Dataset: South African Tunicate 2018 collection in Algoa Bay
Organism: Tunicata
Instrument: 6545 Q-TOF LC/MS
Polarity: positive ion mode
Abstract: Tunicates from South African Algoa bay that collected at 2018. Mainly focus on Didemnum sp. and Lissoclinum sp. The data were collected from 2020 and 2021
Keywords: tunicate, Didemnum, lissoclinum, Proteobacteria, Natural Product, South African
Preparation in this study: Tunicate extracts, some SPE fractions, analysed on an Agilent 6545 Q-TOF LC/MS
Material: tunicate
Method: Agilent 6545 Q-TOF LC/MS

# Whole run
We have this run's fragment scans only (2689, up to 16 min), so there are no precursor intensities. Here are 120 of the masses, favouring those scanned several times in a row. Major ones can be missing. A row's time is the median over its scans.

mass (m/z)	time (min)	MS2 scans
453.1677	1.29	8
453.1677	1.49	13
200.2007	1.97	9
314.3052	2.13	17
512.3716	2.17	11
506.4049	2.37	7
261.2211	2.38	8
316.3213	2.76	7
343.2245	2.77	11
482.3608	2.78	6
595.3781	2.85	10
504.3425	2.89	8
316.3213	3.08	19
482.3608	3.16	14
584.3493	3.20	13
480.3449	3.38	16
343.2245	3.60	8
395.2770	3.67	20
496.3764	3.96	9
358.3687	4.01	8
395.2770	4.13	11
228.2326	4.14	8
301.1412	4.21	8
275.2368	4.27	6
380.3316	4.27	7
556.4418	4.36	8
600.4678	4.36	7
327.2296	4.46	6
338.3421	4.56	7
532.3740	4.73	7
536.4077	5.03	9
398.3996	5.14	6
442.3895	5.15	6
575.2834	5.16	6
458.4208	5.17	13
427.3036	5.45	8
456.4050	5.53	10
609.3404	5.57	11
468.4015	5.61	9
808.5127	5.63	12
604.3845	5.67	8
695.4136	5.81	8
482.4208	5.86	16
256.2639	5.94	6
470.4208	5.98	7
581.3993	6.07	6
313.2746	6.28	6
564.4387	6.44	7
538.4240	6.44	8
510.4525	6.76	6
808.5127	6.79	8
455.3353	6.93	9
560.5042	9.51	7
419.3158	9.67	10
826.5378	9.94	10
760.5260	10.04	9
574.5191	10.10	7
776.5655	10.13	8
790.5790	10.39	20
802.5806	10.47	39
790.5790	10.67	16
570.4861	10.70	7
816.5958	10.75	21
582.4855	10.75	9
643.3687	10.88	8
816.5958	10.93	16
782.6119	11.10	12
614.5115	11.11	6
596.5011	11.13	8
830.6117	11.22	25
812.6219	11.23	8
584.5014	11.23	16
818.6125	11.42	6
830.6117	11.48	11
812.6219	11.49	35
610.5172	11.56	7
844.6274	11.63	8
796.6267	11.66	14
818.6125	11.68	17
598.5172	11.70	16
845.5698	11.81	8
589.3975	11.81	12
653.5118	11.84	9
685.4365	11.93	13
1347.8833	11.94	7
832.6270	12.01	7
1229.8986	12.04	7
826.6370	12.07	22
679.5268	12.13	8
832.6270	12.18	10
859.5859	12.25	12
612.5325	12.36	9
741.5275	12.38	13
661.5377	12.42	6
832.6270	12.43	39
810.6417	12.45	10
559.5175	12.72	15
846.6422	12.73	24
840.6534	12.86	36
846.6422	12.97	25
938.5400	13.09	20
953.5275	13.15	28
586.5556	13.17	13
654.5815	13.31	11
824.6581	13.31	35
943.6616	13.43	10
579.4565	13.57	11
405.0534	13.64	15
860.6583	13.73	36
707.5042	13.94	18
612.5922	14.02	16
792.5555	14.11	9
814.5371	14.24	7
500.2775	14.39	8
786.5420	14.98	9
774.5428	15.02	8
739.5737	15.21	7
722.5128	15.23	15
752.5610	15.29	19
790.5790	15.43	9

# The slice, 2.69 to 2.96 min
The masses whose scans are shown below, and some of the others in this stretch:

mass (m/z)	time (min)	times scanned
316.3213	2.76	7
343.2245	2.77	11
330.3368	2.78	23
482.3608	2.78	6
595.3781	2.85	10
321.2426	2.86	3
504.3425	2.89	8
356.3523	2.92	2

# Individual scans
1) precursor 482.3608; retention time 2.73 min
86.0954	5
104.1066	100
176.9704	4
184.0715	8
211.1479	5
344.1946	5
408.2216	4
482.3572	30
Probably LPC O-16:0, C24H52NO6P, as [M+H]+. A better scan would help confirm this.
Peak formulas, by exact mass:
- 86.0954 = C5H12N+
- 104.1066 = C5H14NO+
- 211.1479 = C16H19+
- 482.3572 = precursor

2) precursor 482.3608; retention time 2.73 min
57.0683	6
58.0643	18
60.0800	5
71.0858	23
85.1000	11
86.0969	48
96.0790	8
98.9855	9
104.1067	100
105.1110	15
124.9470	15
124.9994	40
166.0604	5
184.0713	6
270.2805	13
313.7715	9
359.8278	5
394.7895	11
Probably LPC O-16:0, C24H52NO6P, as [M+H]+.
Peak formulas, by exact mass:
- 58.0643 = C3H8N+
- 60.0800 = C3H10N+
- 71.0858 = C5H11+
- 86.0969 = C5H12N+
- 104.1067 = C5H14NO+
- 124.9994 = C2H6O4P+
- 270.2805 = C17H36NO+

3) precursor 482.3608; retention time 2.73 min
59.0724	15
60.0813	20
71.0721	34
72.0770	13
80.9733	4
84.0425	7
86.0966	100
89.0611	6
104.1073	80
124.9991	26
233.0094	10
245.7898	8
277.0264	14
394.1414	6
Likely formula C24H52NO6P ([M+H]+, ion C24H53NO6P+). Likely class: Glycerophospholipids.
Peak formulas, by exact mass:
- 60.0813 = C3H10N+
- 80.9733 = H2O3P+
- 86.0966 = C5H12N+
- 104.1073 = C5H14NO+
- 124.9991 = C2H6O4P+

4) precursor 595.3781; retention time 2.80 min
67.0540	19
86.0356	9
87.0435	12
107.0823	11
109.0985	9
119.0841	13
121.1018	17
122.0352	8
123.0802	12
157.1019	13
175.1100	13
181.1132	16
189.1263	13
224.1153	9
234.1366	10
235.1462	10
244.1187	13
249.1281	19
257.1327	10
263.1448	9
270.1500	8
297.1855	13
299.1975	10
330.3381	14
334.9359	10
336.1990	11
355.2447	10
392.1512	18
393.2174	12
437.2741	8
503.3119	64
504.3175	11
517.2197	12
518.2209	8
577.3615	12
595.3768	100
Low-mass fragments fit 157.1019 C12H13+, 121.1018 C9H13+, 87.0435 C4H7O2+, 67.0540 C5H7+.

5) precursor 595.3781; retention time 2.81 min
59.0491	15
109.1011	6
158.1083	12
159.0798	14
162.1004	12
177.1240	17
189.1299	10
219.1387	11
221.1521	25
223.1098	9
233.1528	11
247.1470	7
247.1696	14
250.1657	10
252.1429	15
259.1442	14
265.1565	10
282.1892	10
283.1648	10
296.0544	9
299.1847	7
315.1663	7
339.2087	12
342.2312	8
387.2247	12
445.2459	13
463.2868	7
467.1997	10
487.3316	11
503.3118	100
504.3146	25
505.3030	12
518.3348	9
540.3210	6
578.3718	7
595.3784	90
Low-mass fragments fit 109.1011 C8H13+, 59.0491 C3H7O+.

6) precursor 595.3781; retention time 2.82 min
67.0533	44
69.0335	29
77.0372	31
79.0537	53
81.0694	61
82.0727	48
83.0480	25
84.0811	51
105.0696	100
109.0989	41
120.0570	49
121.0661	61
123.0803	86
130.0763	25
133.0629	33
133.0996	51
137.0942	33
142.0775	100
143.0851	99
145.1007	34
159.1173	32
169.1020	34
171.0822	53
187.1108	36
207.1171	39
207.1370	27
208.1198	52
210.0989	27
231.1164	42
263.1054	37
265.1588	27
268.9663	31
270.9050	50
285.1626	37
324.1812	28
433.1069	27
Low-mass fragments fit 169.1020 C13H13+, 159.1173 C12H15+, 145.1007 C11H13+, 143.0851 C11H11+, 105.0696 C8H9+, 84.0811 C5H10N+, 81.0694 C6H9+, 79.0537 C6H7+, 67.0533 C5H7+.

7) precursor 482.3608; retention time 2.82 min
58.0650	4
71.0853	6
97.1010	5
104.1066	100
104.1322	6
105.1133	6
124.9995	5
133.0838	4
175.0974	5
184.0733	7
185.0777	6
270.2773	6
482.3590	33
Probably LPC O-16:0, C24H52NO6P, as [M+H]+. A better scan would help confirm this.
Peak formulas, by exact mass:
- 58.0650 = C3H8N+
- 71.0853 = C5H11+
- 97.1010 = C7H13+
- 104.1066 = C5H14NO+
- 124.9995 = C2H6O4P+
- 482.3590 = precursor

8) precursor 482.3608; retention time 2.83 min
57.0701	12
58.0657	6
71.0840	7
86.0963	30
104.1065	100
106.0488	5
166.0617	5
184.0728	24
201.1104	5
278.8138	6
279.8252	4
Likely formula C24H52NO6P ([M+H]+, ion C24H53NO6P+). Likely class: Glycerophospholipids.
Peak formulas, by exact mass:
- 57.0701 = C4H9+
- 58.0657 = C3H8N+
- 86.0963 = C5H12N+
- 104.1065 = C5H14NO+
- 166.0617 = C5H13NO3P+

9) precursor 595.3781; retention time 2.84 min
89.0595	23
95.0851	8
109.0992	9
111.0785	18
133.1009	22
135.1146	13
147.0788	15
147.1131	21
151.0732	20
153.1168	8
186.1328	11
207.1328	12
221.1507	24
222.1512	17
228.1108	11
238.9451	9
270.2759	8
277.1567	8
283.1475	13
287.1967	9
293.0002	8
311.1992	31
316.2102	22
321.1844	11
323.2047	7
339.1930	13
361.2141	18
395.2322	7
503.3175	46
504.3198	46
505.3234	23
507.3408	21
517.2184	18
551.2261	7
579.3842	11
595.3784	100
Low-mass fragments fit 133.1009 C10H13+, 95.0851 C7H11+, 89.0595 C4H9O2+.

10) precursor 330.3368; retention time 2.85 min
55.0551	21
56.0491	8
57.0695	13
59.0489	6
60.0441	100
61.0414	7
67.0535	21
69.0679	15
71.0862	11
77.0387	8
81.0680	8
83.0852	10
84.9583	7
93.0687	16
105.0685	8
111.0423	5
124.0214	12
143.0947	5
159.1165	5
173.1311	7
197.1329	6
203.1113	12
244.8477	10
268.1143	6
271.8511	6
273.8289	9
Tentative composition C20H44NO2+.
Peak formulas, by exact mass:
- 55.0551 = C4H7+
- 57.0695 = C4H9+
- 59.0489 = C3H7O+
- 67.0535 = C5H7+
- 71.0862 = C5H11+
- 83.0852 = C6H11+

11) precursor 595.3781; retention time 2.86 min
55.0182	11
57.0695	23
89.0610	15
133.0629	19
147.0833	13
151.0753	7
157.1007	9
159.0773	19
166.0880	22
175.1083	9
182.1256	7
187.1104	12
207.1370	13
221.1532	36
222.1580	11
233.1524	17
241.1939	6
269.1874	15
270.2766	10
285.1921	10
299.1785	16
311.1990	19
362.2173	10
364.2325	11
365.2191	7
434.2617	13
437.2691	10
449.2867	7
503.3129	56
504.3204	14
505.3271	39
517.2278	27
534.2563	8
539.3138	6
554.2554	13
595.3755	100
Neutral losses: C4H8 to 539.3138. Low-mass fragments fit 157.1007 C12H13+, 57.0695 C4H9+, 55.0182 C3H3O+.

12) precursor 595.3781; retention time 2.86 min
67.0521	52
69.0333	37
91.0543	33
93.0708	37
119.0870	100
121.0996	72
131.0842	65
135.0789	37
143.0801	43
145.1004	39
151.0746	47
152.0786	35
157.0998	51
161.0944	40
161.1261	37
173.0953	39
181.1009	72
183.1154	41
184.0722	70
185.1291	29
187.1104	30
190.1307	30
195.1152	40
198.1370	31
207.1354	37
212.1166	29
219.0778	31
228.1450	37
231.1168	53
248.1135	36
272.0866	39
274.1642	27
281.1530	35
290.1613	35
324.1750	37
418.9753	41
Low-mass fragments fit 145.1004 C11H13+, 91.0543 C7H7+.

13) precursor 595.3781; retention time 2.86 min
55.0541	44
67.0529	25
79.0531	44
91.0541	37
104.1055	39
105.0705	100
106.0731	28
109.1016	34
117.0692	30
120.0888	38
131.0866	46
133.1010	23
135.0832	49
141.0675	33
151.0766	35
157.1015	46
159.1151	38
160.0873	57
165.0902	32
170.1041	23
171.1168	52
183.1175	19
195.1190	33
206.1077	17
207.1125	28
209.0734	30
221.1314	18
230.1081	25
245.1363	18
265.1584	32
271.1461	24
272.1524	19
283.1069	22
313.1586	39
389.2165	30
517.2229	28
Tentative composition C40H51O4+.

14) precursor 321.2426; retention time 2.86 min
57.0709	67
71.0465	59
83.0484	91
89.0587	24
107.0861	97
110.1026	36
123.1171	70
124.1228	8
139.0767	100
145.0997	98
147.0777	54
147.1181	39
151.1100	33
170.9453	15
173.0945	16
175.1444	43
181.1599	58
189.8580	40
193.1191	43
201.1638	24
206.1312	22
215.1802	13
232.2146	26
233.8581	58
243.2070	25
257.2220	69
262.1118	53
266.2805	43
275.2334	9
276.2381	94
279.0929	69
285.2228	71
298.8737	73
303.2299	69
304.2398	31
Composition C20H33O3+; not identified further. Some main peaks are unassigned, so the spectrum may be mixed.

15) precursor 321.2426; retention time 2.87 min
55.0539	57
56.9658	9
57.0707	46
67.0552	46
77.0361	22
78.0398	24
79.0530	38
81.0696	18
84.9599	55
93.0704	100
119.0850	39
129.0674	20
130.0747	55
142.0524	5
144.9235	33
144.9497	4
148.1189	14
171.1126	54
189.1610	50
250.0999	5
Likely formula C20H32O3 ([M+H]+, ion C20H33O3+).

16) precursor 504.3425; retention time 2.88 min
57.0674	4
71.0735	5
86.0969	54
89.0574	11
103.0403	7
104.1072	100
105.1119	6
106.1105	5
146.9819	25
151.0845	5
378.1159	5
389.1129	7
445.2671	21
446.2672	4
A weak lead: LPC O-16:0, C24H52NO6P, [M+Na]+.
Peak formulas, by exact mass:
- 86.0969 = C5H12N+
- 104.1072 = C5H14NO+
- 146.9819 = C2H5NaO4P+
- 445.2671 = C21H43NaO6P+ (loss of C3H9N)

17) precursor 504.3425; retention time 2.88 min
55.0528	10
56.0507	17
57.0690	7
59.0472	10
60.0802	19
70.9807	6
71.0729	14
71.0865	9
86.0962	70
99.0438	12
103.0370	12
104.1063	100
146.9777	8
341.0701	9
Probably LPC O-16:0, C24H52NO6P, as [M+Na]+.
Peak formulas, by exact mass:
- 57.0690 = C4H9+
- 60.0802 = C3H10N+
- 86.0962 = C5H12N+
- 99.0438 = C5H7O2+
- 104.1063 = C5H14NO+

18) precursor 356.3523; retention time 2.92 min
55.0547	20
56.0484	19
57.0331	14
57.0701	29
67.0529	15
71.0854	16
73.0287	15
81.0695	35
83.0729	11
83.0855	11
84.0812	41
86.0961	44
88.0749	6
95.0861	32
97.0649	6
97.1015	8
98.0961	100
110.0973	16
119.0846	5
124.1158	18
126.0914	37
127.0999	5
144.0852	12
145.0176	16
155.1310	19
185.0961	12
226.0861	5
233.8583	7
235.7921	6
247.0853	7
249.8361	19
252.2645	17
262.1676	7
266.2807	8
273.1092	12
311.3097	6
Composition C22H46NO2+; not identified further.
Peak formulas, by exact mass:
- 55.0547 = C4H7+
- 57.0331 = C3H5O+
- 57.0701 = C4H9+
- 71.0854 = C5H11+
- 73.0287 = C3H5O2+
- 81.0695 = C6H9+
- 83.0855 = C6H11+
- 95.0861 = C7H11+
- 97.0649 = C6H9O+
- 97.1015 = C7H13+
- 119.0846 = C9H11+

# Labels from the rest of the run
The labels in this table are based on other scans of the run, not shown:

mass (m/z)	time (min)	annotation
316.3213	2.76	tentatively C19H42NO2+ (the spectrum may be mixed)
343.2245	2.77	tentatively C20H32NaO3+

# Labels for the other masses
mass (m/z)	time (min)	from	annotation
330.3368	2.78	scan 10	tentatively C20H44NO2+
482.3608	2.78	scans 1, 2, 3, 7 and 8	likely LPC O-16:0, C24H52NO6P [M+H]+
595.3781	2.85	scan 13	tentatively C40H51O4+
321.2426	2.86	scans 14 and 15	probably C20H32O3 [M+H]+
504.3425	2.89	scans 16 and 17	likely LPC O-16:0, C24H52NO6P [M+Na]+
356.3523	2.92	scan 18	C22H46NO2+